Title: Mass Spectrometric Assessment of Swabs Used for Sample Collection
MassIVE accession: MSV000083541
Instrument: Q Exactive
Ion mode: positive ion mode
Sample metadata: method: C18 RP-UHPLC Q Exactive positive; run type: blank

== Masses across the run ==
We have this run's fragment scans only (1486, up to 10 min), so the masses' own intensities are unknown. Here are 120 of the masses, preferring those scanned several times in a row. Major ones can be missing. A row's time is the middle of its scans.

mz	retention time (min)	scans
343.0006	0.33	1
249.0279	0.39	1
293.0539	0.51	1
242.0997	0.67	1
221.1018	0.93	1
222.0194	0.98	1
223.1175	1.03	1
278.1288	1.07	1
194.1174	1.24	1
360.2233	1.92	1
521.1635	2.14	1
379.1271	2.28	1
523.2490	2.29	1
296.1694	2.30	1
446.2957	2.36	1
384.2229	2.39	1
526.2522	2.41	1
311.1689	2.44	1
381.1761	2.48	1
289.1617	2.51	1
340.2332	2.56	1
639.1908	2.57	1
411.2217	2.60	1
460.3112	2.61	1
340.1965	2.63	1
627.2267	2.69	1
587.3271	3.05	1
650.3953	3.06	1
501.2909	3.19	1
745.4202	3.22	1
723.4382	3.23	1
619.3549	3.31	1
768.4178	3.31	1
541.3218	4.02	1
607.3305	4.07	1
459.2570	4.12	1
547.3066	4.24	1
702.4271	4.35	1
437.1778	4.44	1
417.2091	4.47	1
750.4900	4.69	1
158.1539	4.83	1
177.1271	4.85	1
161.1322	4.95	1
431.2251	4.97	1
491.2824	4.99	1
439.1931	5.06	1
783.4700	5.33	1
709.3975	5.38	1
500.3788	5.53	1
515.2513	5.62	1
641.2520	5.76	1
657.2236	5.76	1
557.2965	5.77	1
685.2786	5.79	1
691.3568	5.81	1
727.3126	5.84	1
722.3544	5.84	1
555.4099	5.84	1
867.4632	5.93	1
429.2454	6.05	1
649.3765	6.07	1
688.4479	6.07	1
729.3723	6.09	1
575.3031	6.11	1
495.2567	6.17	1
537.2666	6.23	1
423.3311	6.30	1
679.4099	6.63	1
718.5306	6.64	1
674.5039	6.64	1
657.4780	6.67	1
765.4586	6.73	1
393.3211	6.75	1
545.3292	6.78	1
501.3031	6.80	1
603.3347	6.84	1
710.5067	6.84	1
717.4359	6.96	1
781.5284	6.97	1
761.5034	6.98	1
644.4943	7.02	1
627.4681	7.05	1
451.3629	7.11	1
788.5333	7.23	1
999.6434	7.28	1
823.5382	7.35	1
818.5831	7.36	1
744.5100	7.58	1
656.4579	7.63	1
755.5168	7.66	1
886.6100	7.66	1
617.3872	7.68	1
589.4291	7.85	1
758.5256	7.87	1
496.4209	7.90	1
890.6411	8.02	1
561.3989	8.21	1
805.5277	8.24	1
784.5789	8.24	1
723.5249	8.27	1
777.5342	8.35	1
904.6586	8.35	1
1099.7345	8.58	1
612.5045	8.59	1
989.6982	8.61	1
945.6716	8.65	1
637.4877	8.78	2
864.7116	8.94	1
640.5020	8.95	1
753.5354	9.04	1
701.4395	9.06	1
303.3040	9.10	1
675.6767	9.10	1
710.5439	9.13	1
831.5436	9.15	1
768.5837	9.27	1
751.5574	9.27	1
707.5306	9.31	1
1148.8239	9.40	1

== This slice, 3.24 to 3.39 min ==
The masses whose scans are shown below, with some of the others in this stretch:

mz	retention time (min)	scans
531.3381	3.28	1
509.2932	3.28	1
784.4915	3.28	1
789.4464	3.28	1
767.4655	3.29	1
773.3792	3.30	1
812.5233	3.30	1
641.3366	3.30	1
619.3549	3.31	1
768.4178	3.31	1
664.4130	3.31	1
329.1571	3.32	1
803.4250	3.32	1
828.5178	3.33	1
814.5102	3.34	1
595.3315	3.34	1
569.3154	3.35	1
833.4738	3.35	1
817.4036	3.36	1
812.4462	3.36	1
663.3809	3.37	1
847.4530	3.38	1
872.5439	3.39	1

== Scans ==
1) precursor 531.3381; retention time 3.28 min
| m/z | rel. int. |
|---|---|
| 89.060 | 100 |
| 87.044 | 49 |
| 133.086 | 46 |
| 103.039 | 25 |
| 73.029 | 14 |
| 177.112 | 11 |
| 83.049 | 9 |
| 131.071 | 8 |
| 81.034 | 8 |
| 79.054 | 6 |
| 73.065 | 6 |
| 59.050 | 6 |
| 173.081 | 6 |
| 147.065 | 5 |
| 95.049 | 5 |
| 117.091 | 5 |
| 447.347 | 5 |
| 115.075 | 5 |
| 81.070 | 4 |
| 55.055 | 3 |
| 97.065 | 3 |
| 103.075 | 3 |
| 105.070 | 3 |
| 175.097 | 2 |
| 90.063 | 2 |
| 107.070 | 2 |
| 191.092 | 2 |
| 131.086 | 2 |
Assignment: Likely formula C24H50O12 ([M+H]+, ion C24H51O12+). Likely class: Organooxygen compounds.
Annotated peaks:
59.050 C3H7O+
73.029 C3H5O2+
73.065 C4H9O+
79.054 C6H7+
81.034 C5H5O+
81.070 C6H9+
83.049 C5H7O+
87.044 C4H7O2+
89.060 C4H9O2+
95.049 C6H7O+
103.039 C4H7O3+
115.075 C6H11O2+
117.091 C6H13O2+
131.071 C6H11O3+
147.065 C6H11O4+
173.081 C8H13O4+

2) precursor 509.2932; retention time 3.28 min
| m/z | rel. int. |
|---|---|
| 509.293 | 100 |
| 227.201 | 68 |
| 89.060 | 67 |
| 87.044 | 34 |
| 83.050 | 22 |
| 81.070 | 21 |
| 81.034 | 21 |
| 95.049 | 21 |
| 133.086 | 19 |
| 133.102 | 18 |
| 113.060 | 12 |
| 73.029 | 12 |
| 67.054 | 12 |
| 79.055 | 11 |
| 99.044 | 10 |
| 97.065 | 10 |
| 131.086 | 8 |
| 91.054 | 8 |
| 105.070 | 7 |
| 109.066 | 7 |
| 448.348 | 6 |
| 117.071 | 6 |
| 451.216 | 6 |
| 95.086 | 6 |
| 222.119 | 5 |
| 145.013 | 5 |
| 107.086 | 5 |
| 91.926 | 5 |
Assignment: Tentative composition C22H46NaO11+. Another ion of the same compound would help confirm this.
Annotated peaks:
67.054 C5H7+
73.029 C3H5O2+
79.055 C6H7+
81.034 C5H5O+
81.070 C6H9+
83.050 C5H7O+
87.044 C4H7O2+
89.060 C4H9O2+
91.054 C7H7+
95.049 C6H7O+
95.086 C7H11+
97.065 C6H9O+
99.044 C5H7O2+
105.070 C8H9+
107.086 C8H11+
109.066 C7H9O+
113.060 C6H9O2+
117.071 C9H9+
131.086 C10H11+
145.013 C5H5O5+
227.201 C14H27O2+
451.216 C18H36NaO11+ (C4H10 lost)
509.293 C22H46NaO11+ precursor

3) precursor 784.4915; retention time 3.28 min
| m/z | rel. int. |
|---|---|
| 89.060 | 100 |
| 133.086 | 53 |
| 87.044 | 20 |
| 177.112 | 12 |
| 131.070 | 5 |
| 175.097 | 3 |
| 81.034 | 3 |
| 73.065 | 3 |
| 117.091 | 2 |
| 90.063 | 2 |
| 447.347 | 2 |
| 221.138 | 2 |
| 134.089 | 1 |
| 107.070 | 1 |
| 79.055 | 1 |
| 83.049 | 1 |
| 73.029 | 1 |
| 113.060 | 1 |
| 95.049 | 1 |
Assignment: [M+NH4]+ of C34H70O18, probably HO-PEG17-OH, OCCOCCOCCOCCOCCOCCOCCOCCOCCOCCOCCOCCOCCOCCOCCOCCOCCO. Likely class: Organooxygen compounds.
Annotated peaks:
87.044 C4H7O2+
89.060 C4H9O2+ (piece *CCOCCO)
131.070 C6H11O3+
Chance of each structure for C34H70O18 [M+NH4]+:
HO-PEG17-OH, OCCOCCOCCOCCOCCOCCOCCOCCOCCOCCOCCOCCOCCOCCOCCOCCOCCO: 0.87
other: 0.13

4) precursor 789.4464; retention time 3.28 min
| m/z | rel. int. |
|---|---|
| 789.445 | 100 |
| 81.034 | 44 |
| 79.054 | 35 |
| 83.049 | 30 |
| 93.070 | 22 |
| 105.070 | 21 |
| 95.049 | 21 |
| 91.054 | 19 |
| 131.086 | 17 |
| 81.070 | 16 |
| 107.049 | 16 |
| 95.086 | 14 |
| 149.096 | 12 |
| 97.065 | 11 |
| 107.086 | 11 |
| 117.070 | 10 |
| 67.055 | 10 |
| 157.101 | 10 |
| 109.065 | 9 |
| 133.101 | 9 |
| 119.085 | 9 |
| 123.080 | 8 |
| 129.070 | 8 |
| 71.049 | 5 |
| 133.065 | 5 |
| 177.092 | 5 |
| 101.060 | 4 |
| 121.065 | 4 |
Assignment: Elutes with scan 3, and together they fit one molecule, C34H70O18, as [M+NH4]+ there and [M+Na]+ here. [M+Na]+ of C34H70O18, probably HO-PEG17-OH, OCCOCCOCCOCCOCCOCCOCCOCCOCCOCCOCCOCCOCCOCCOCCOCCOCCO. Likely class: Organooxygen compounds. Another ion of the same compound would help confirm this.
Annotated peaks:
67.055 C5H7+
71.049 C4H7O+
79.054 C6H7+
81.034 C5H5O+
81.070 C6H9+
83.049 C5H7O+
91.054 C7H7+
93.070 C7H9+
95.049 C6H7O+
95.086 C7H11+
97.065 C6H9O+
101.060 C5H9O2+
105.070 C8H9+
107.049 C7H7O+
107.086 C8H11+
109.065 C7H9O+
117.070 C9H9+
119.085 C9H11+
121.065 C8H9O+
123.080 C8H11O+
129.070 C10H9+
131.086 C10H11+
133.065 C9H9O+
149.096 C10H13O+
157.101 C12H13+
177.092 C11H13O2+
789.445 C34H70NaO18+ precursor

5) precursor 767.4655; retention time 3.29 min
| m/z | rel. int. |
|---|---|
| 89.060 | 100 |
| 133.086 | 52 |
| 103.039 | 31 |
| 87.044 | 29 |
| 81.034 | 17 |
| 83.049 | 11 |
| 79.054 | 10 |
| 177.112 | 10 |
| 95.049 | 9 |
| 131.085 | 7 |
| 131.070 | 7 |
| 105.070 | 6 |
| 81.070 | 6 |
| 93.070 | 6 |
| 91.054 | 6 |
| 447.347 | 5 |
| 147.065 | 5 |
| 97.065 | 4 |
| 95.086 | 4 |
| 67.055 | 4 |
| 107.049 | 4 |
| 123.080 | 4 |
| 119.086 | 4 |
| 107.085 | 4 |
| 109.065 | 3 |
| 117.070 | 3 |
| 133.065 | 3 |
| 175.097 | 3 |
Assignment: Comes out with scan 3, and the two masses fit one molecule, C34H70O18, as [M+NH4]+ there and [M+H]+ here. [M+H]+ of C34H70O18, probably HO-PEG17-OH, OCCOCCOCCOCCOCCOCCOCCOCCOCCOCCOCCOCCOCCOCCOCCOCCOCCO. A better scan would help confirm this.
Annotated peaks:
67.055 C5H7+
79.054 C6H7+
81.034 C5H5O+
81.070 C6H9+
83.049 C5H7O+
87.044 C4H7O2+
89.060 C4H9O2+ (piece *CCOCCO)
91.054 C7H7+
93.070 C7H9+
95.049 C6H7O+
95.086 C7H11+
97.065 C6H9O+
103.039 C4H7O3+
105.070 C8H9+
107.049 C7H7O+
131.070 C6H11O3+
131.085 C10H11+
147.065 C6H11O4+
Chance of each structure for C34H70O18 [M+H]+:
HO-PEG17-OH, OCCOCCOCCOCCOCCOCCOCCOCCOCCOCCOCCOCCOCCOCCOCCOCCOCCO: 0.71
other: 0.29

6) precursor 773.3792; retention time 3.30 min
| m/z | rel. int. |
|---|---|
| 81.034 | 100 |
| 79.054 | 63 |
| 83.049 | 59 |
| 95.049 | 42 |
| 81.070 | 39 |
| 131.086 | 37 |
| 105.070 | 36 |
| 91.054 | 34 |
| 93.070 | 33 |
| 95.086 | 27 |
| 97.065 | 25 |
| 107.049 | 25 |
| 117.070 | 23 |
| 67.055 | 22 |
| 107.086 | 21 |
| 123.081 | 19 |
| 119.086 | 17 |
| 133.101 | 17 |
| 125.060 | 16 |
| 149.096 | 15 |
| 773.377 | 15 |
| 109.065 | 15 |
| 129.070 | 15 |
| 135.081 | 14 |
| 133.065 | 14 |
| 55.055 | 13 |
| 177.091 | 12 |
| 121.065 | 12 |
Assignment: Fragments with one fitting formula: 149.096 C10H13O+, 135.081 C9H11O+, 131.086 C10H11+, 129.070 C10H9+, 125.060 C7H9O2+, 123.081 C8H11O+, 121.065 C8H9O+, 119.086 C9H11+, 117.070 C9H9+, 109.065 C7H9O+, 107.086 C8H11+, 107.049 C7H7O+, 105.070 C8H9+, 97.065 C6H9O+, 95.086 C7H11+, 95.049 C6H7O+, 93.070 C7H9+, 91.054 C7H7+, 83.049 C5H7O+, 81.070 C6H9+, 81.034 C5H5O+, 79.054 C6H7+, 67.055 C5H7+, 55.055 C4H7+. Often a marker: 91.054 (benzyl or tropylium); isomers are possible.

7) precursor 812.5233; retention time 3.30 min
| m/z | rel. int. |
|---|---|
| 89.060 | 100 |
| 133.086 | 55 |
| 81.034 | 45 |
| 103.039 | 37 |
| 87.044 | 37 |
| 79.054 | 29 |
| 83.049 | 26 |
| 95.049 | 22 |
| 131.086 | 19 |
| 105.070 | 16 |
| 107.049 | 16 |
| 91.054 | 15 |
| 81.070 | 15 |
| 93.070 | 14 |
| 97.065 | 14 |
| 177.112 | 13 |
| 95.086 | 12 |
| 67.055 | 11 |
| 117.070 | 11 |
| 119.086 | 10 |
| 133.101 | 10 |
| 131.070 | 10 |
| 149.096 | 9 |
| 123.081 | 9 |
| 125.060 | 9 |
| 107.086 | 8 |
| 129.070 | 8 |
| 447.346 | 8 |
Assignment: Fragments with one fitting formula: 149.096 C10H13O+, 131.086 C10H11+, 131.070 C6H11O3+, 129.070 C10H9+, 125.060 C7H9O2+, 123.081 C8H11O+, 119.086 C9H11+, 117.070 C9H9+, 107.086 C8H11+, 107.049 C7H7O+, 105.070 C8H9+, 103.039 C4H7O3+, 97.065 C6H9O+, 95.086 C7H11+, 95.049 C6H7O+, 93.070 C7H9+, 91.054 C7H7+, 89.060 C4H9O2+, 87.044 C4H7O2+, 83.049 C5H7O+, 81.070 C6H9+, 81.034 C5H5O+, 79.054 C6H7+, 67.055 C5H7+. Often a marker: 91.054 (benzyl or tropylium), 89.060 (polyethylene glycol unit); isomers are possible.

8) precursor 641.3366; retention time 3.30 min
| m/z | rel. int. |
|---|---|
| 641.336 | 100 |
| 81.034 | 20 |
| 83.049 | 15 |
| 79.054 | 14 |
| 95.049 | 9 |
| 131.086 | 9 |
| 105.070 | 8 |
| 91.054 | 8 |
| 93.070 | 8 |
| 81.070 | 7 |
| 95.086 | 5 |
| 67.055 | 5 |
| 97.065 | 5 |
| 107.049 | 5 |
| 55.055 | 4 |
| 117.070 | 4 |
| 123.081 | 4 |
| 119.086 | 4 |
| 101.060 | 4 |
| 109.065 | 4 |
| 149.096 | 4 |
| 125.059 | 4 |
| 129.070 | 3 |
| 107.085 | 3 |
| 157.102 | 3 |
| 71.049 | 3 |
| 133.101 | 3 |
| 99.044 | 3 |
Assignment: Likely formula C27H54O15 ([M+Na]+, ion C27H54NaO15+). Another ion of the same compound would help confirm this.
Annotated peaks:
55.055 C4H7+
67.055 C5H7+
71.049 C4H7O+
79.054 C6H7+
81.034 C5H5O+
81.070 C6H9+
83.049 C5H7O+
91.054 C7H7+
93.070 C7H9+
95.049 C6H7O+
95.086 C7H11+
97.065 C6H9O+
99.044 C5H7O2+
101.060 C5H9O2+
105.070 C8H9+
107.049 C7H7O+
107.085 C8H11+
109.065 C7H9O+
117.070 C9H9+
119.086 C9H11+
123.081 C8H11O+
125.059 C7H9O2+
129.070 C10H9+
131.086 C10H11+
149.096 C10H13O+
157.102 C12H13+
641.336 C27H54NaO15+ precursor

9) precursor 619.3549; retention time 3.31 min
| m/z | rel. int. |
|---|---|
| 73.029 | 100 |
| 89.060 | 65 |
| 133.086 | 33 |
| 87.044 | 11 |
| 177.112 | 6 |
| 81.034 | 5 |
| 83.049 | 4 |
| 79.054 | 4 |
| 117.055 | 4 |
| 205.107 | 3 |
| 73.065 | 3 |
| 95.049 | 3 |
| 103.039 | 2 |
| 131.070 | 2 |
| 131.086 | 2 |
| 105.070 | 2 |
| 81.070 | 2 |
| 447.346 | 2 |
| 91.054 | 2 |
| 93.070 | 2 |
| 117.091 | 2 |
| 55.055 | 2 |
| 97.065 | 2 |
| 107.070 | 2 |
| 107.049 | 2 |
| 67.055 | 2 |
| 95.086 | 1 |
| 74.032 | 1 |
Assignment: Appears at about the same time as scan 8, and the two masses fit one molecule, C27H54O15, as [M+Na]+ there and [M+H]+ here. That would make the ion C27H55O15+.
Annotated peaks:
73.029 C3H5O2+
81.034 C5H5O+
83.049 C5H7O+
87.044 C4H7O2+
89.060 C4H9O2+

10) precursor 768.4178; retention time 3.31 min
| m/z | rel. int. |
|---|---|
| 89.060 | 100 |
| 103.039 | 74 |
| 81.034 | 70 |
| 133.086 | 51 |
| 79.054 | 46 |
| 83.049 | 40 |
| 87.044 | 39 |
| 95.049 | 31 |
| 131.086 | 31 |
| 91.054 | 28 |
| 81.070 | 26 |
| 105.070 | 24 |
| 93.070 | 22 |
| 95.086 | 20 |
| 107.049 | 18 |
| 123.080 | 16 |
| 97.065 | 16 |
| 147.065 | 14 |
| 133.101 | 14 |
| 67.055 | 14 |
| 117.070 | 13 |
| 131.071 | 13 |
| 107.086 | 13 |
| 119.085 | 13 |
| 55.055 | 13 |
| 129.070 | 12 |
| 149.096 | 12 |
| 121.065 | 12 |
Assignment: Fragments with one fitting formula: 149.096 C10H13O+, 131.086 C10H11+, 131.071 C6H11O3+, 129.070 C10H9+, 123.080 C8H11O+, 121.065 C8H9O+, 119.085 C9H11+, 117.070 C9H9+, 107.086 C8H11+, 107.049 C7H7O+, 105.070 C8H9+, 103.039 C4H7O3+, 97.065 C6H9O+, 95.086 C7H11+, 95.049 C6H7O+, 93.070 C7H9+, 91.054 C7H7+, 89.060 C4H9O2+, 87.044 C4H7O2+, 83.049 C5H7O+, 81.070 C6H9+, 81.034 C5H5O+, 79.054 C6H7+, 67.055 C5H7+, 55.055 C4H7+. Often a marker: 91.054 (benzyl or tropylium), 89.060 (polyethylene glycol unit); isomers are possible.

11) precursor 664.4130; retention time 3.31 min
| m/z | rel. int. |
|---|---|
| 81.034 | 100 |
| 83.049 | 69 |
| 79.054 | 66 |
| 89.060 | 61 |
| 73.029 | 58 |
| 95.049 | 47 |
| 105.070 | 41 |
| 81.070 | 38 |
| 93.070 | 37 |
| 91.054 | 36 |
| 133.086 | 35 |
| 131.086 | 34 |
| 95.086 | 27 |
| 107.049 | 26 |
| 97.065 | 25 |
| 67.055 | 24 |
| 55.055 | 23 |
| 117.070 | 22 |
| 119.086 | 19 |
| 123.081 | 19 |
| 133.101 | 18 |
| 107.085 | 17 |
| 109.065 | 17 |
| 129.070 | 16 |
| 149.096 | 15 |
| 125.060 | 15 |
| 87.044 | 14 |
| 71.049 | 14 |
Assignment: Fragments with one fitting formula: 149.096 C10H13O+, 131.086 C10H11+, 129.070 C10H9+, 125.060 C7H9O2+, 123.081 C8H11O+, 119.086 C9H11+, 117.070 C9H9+, 109.065 C7H9O+, 107.085 C8H11+, 107.049 C7H7O+, 105.070 C8H9+, 97.065 C6H9O+, 95.086 C7H11+, 95.049 C6H7O+, 93.070 C7H9+, 91.054 C7H7+, 89.060 C4H9O2+, 87.044 C4H7O2+, 83.049 C5H7O+, 81.070 C6H9+, 81.034 C5H5O+, 79.054 C6H7+, 73.029 C3H5O2+, 71.049 C4H7O+, 67.055 C5H7+, 55.055 C4H7+. Often a marker: 91.054 (benzyl or tropylium), 89.060 (polyethylene glycol unit); isomers are possible.

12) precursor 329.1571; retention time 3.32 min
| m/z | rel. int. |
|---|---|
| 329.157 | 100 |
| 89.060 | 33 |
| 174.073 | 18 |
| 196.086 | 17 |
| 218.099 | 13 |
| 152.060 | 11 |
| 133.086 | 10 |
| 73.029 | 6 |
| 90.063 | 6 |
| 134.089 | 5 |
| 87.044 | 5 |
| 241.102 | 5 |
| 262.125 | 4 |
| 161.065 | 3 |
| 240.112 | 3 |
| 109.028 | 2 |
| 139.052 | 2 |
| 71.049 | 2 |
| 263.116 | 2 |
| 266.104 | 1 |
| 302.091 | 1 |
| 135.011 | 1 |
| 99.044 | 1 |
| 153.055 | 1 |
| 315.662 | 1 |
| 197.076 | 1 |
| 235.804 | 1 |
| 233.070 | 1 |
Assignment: Fragments with one fitting formula: 89.060 C4H9O2+, 87.044 C4H7O2+, 73.029 C3H5O2+, 71.049 C4H7O+. Often a marker: 89.060 (polyethylene glycol unit); isomers are possible.

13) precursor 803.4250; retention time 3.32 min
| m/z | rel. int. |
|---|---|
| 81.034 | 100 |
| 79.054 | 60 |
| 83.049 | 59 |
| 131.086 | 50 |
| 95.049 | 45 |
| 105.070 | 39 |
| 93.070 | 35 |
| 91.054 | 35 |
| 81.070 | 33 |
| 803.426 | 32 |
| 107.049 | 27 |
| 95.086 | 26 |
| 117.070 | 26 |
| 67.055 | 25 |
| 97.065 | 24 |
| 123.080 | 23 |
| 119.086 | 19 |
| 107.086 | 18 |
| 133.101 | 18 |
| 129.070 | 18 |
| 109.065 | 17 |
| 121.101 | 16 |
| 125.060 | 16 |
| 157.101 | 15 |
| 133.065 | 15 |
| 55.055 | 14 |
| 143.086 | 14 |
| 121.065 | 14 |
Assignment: Fragments with one fitting formula: 157.101 C12H13+, 143.086 C11H11+, 131.086 C10H11+, 129.070 C10H9+, 125.060 C7H9O2+, 123.080 C8H11O+, 121.101 C9H13+, 119.086 C9H11+, 117.070 C9H9+, 109.065 C7H9O+, 107.086 C8H11+, 107.049 C7H7O+, 105.070 C8H9+, 97.065 C6H9O+, 95.086 C7H11+, 95.049 C6H7O+, 93.070 C7H9+, 91.054 C7H7+, 83.049 C5H7O+, 81.070 C6H9+, 81.034 C5H5O+, 79.054 C6H7+, 67.055 C5H7+, 55.055 C4H7+. Often a marker: 91.054 (benzyl or tropylium); isomers are possible. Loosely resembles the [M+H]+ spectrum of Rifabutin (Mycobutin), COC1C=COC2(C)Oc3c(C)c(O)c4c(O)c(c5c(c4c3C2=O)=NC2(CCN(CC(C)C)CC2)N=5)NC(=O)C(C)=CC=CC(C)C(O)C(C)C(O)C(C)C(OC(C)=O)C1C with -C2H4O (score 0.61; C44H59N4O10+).

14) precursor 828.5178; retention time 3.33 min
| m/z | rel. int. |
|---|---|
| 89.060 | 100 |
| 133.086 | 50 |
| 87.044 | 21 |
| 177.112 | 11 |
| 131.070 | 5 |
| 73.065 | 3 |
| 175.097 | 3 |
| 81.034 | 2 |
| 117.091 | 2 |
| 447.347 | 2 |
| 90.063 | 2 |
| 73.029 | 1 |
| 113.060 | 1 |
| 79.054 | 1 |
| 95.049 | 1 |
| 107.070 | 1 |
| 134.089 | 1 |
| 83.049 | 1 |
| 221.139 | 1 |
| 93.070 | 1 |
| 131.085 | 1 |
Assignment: [M+NH4]+ of C36H74O19, probably OCCOCCOCCOCCOCCOCCOCCOCCOCCOCCOCCOCCOCCOCCOCCOCCOCCOCCO. Likely class: Organooxygen compounds.
Annotated peaks:
87.044 C4H7O2+
89.060 C4H9O2+ (piece *CCOCCO)
131.070 C6H11O3+
Chance of each structure for C36H74O19 [M+NH4]+:
OCCOCCOCCOCCOCCOCCOCCOCCOCCOCCOCCOCCOCCOCCOCCOCCOCCOCCO: 0.70
other: 0.30

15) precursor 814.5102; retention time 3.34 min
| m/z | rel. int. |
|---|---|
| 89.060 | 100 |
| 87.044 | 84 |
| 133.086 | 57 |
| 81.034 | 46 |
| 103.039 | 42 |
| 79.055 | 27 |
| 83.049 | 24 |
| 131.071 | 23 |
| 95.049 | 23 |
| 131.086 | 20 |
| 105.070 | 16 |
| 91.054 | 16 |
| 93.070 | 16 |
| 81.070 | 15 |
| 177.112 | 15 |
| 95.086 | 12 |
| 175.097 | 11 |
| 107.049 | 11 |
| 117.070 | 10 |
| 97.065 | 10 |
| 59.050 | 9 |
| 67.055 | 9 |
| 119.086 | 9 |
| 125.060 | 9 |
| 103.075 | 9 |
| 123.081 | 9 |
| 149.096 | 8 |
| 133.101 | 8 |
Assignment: Fragments with one fitting formula: 149.096 C10H13O+, 131.086 C10H11+, 131.071 C6H11O3+, 125.060 C7H9O2+, 123.081 C8H11O+, 119.086 C9H11+, 117.070 C9H9+, 107.049 C7H7O+, 105.070 C8H9+, 103.075 C5H11O2+, 103.039 C4H7O3+, 97.065 C6H9O+, 95.086 C7H11+, 95.049 C6H7O+, 93.070 C7H9+, 91.054 C7H7+, 89.060 C4H9O2+, 87.044 C4H7O2+, 83.049 C5H7O+, 81.070 C6H9+, 81.034 C5H5O+, 79.055 C6H7+, 67.055 C5H7+, 59.050 C3H7O+. Often a marker: 91.054 (benzyl or tropylium), 89.060 (polyethylene glycol unit); isomers are possible.

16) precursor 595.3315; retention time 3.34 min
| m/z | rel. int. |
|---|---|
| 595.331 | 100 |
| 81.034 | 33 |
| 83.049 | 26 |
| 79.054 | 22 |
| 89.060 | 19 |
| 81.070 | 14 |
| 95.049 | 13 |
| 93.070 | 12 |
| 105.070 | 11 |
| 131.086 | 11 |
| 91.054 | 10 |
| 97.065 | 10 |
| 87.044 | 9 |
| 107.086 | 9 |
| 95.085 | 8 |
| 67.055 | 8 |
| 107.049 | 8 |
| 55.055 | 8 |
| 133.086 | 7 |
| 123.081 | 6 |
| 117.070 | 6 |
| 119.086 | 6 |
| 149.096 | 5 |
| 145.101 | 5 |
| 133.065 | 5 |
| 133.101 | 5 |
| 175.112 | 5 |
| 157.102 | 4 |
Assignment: Tentative formulas, best first: C28H51O13+ 0.79. Top candidate: [M+H]+ of C28H50O13. If C28H51O13+: assigned product ions: 175.112 C12H15O+, 157.102 C12H13+, 149.096 C10H13O+, 145.101 C11H13+, 133.065 C9H9O+, 131.086 C10H11+, 123.081 C8H11O+, 119.086 C9H11+, 117.070 C9H9+, 107.086 C8H11+, 107.049 C7H7O+, 105.070 C8H9+, 97.065 C6H9O+, 95.085 C7H11+, 95.049 C6H7O+, 93.070 C7H9+, 91.054 C7H7+, 89.060 C4H9O2+, 87.044 C4H7O2+, 83.049 C5H7O+, 81.070 C6H9+, 81.034 C5H5O+, 79.054 C6H7+, 67.055 C5H7+, 55.055 C4H7+.

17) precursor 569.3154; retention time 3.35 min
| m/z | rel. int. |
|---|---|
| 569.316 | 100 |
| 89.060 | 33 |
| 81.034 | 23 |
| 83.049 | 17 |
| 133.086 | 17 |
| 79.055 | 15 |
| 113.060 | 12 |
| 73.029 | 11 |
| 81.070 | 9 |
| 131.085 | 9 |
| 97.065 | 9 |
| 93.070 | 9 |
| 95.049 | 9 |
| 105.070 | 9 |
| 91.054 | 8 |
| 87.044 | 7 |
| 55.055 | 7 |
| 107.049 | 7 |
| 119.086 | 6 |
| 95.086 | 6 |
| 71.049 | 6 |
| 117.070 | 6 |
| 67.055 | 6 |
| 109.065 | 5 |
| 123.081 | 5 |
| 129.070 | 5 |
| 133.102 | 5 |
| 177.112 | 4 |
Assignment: [M+Na]+ of C24H50O13; best candidate, uncertain: dodecaethylene glycol, OCCOCCOCCOCCOCCOCCOCCOCCOCCOCCOCCOCCO. Another ion of the same compound would help confirm this.
Annotated peaks:
55.055 C4H7+
67.055 C5H7+
71.049 C4H7O+
73.029 C3H5O2+
79.055 C6H7+
81.034 C5H5O+
81.070 C6H9+
83.049 C5H7O+
87.044 C4H7O2+
89.060 C4H9O2+
91.054 C7H7+
93.070 C7H9+
95.049 C6H7O+
95.086 C7H11+
97.065 C6H9O+
105.070 C8H9+
107.049 C7H7O+
109.065 C7H9O+
113.060 C6H9O2+
117.070 C9H9+
119.086 C9H11+
123.081 C8H11O+
129.070 C10H9+
131.085 C10H11+
569.316 C24H50NaO13+ precursor

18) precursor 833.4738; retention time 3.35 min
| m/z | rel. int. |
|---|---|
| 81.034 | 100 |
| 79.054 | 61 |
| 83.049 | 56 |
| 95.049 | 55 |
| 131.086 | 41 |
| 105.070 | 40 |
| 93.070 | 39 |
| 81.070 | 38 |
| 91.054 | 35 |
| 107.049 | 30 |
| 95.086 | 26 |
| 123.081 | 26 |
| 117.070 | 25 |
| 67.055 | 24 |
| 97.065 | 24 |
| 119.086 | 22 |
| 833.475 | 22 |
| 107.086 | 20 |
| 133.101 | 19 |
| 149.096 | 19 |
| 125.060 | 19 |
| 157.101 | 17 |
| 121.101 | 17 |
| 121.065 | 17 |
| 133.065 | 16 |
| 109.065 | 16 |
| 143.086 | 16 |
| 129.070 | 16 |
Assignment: Elutes with scan 14, and together they fit one molecule, C36H74O19, as [M+NH4]+ there and [M+Na]+ here. [M+Na]+ of C36H74O19; best candidate, uncertain: OCCOCCOCCOCCOCCOCCOCCOCCOCCOCCOCCOCCOCCOCCOCCOCCOCCOCCO. Another ion of the same compound would help confirm this.
Annotated peaks:
67.055 C5H7+
79.054 C6H7+
81.034 C5H5O+
81.070 C6H9+
83.049 C5H7O+
91.054 C7H7+
93.070 C7H9+
95.049 C6H7O+
95.086 C7H11+
97.065 C6H9O+
105.070 C8H9+
107.049 C7H7O+
107.086 C8H11+
109.065 C7H9O+
117.070 C9H9+
119.086 C9H11+
121.065 C8H9O+
121.101 C9H13+
123.081 C8H11O+
125.060 C7H9O2+
129.070 C10H9+
131.086 C10H11+
133.065 C9H9O+
143.086 C11H11+
149.096 C10H13O+
157.101 C12H13+
833.475 C36H74NaO19+ precursor

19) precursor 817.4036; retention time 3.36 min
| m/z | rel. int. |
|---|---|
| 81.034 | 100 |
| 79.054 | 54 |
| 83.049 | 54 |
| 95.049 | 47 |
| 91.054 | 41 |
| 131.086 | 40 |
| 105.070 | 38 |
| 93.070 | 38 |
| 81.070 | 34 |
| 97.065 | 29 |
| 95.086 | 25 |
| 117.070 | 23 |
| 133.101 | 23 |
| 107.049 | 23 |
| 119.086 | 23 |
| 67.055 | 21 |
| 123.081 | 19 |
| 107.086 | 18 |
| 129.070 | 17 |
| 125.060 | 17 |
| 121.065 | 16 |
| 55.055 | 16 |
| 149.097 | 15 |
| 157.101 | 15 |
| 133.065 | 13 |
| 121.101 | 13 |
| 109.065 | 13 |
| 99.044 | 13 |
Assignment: Fragments with one fitting formula: 157.101 C12H13+, 149.097 C10H13O+, 131.086 C10H11+, 129.070 C10H9+, 125.060 C7H9O2+, 123.081 C8H11O+, 121.101 C9H13+, 121.065 C8H9O+, 119.086 C9H11+, 117.070 C9H9+, 109.065 C7H9O+, 107.086 C8H11+, 107.049 C7H7O+, 105.070 C8H9+, 99.044 C5H7O2+, 97.065 C6H9O+, 95.086 C7H11+, 95.049 C6H7O+, 93.070 C7H9+, 91.054 C7H7+, 83.049 C5H7O+, 81.070 C6H9+, 81.034 C5H5O+, 79.054 C6H7+, 67.055 C5H7+, 55.055 C4H7+. Often a marker: 91.054 (benzyl or tropylium); isomers are possible. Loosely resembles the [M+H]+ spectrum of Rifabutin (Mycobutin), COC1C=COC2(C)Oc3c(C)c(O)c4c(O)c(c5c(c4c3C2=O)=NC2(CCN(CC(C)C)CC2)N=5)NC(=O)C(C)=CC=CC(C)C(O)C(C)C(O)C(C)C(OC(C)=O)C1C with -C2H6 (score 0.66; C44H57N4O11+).

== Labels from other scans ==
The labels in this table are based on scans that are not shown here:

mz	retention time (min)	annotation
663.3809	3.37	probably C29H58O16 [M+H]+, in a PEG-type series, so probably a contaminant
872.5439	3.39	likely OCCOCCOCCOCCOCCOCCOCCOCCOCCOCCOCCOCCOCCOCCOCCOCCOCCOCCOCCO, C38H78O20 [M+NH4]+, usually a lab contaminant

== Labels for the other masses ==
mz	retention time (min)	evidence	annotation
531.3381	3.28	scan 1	probably C24H50O12 [M+H]+
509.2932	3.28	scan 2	tentatively C22H46NaO11+
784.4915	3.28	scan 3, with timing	probably [M+NH4]+ of the molecule that gives 767.4655 (likely HO-PEG17-OH), usually a lab contaminant
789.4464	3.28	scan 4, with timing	probably [M+Na]+ of the molecule that gives 767.4655 (likely HO-PEG17-OH), usually a lab contaminant
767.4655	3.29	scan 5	likely HO-PEG17-OH, C34H70O18 [M+H]+, usually a lab contaminant
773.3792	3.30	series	likely an ethoxylated polymer, in a series 44.026 Da apart in neutral mass
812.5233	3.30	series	likely an ethoxylated polymer, in a series 44.026 Da apart in neutral mass
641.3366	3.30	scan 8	probably C27H54O15 [M+Na]+
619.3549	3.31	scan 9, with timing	probably [M+H]+ of the molecule that gives 641.3366 (C27H54O15)
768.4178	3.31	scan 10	unassigned
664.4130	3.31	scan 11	unassigned
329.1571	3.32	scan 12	unassigned
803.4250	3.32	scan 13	unassigned
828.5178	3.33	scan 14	likely OCCOCCOCCOCCOCCOCCOCCOCCOCCOCCOCCOCCOCCOCCOCCOCCOCCOCCO, C36H74O19 [M+NH4]+, usually a lab contaminant
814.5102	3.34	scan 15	unassigned
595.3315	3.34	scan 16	unassigned
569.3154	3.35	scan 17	tentatively dodecaethylene glycol, C24H50O13 [M+Na]+, usually a lab contaminant
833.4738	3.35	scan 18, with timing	probably [M+Na]+ of the molecule that gives 828.5178 (C36H74O19), usually a lab contaminant
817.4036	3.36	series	likely an ethoxylated polymer, in a series 44.026 Da apart in neutral mass
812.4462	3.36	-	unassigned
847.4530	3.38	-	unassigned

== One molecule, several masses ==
- At 3.29 min, 3 masses probably come from one molecule, likely HO-PEG17-OH (C34H70O18), usually a lab contaminant: 767.4655 [M+H]+, 789.4464 [M+Na]+ and 784.4915 [M+NH4]+.
- At 3.30 min, 2 masses probably come from one molecule, C27H54O15: 641.3366 [M+Na]+ and 619.3549 [M+H]+.
- At 3.33 min, 2 masses probably come from one molecule, likely OCCOCCOCCOCCOCCOCCOCCOCCOCCOCCOCCOCCOCCOCCOCCOCCOCCOCCO (C36H74O19), usually a lab contaminant: 828.5178 [M+NH4]+ and 833.4738 [M+Na]+.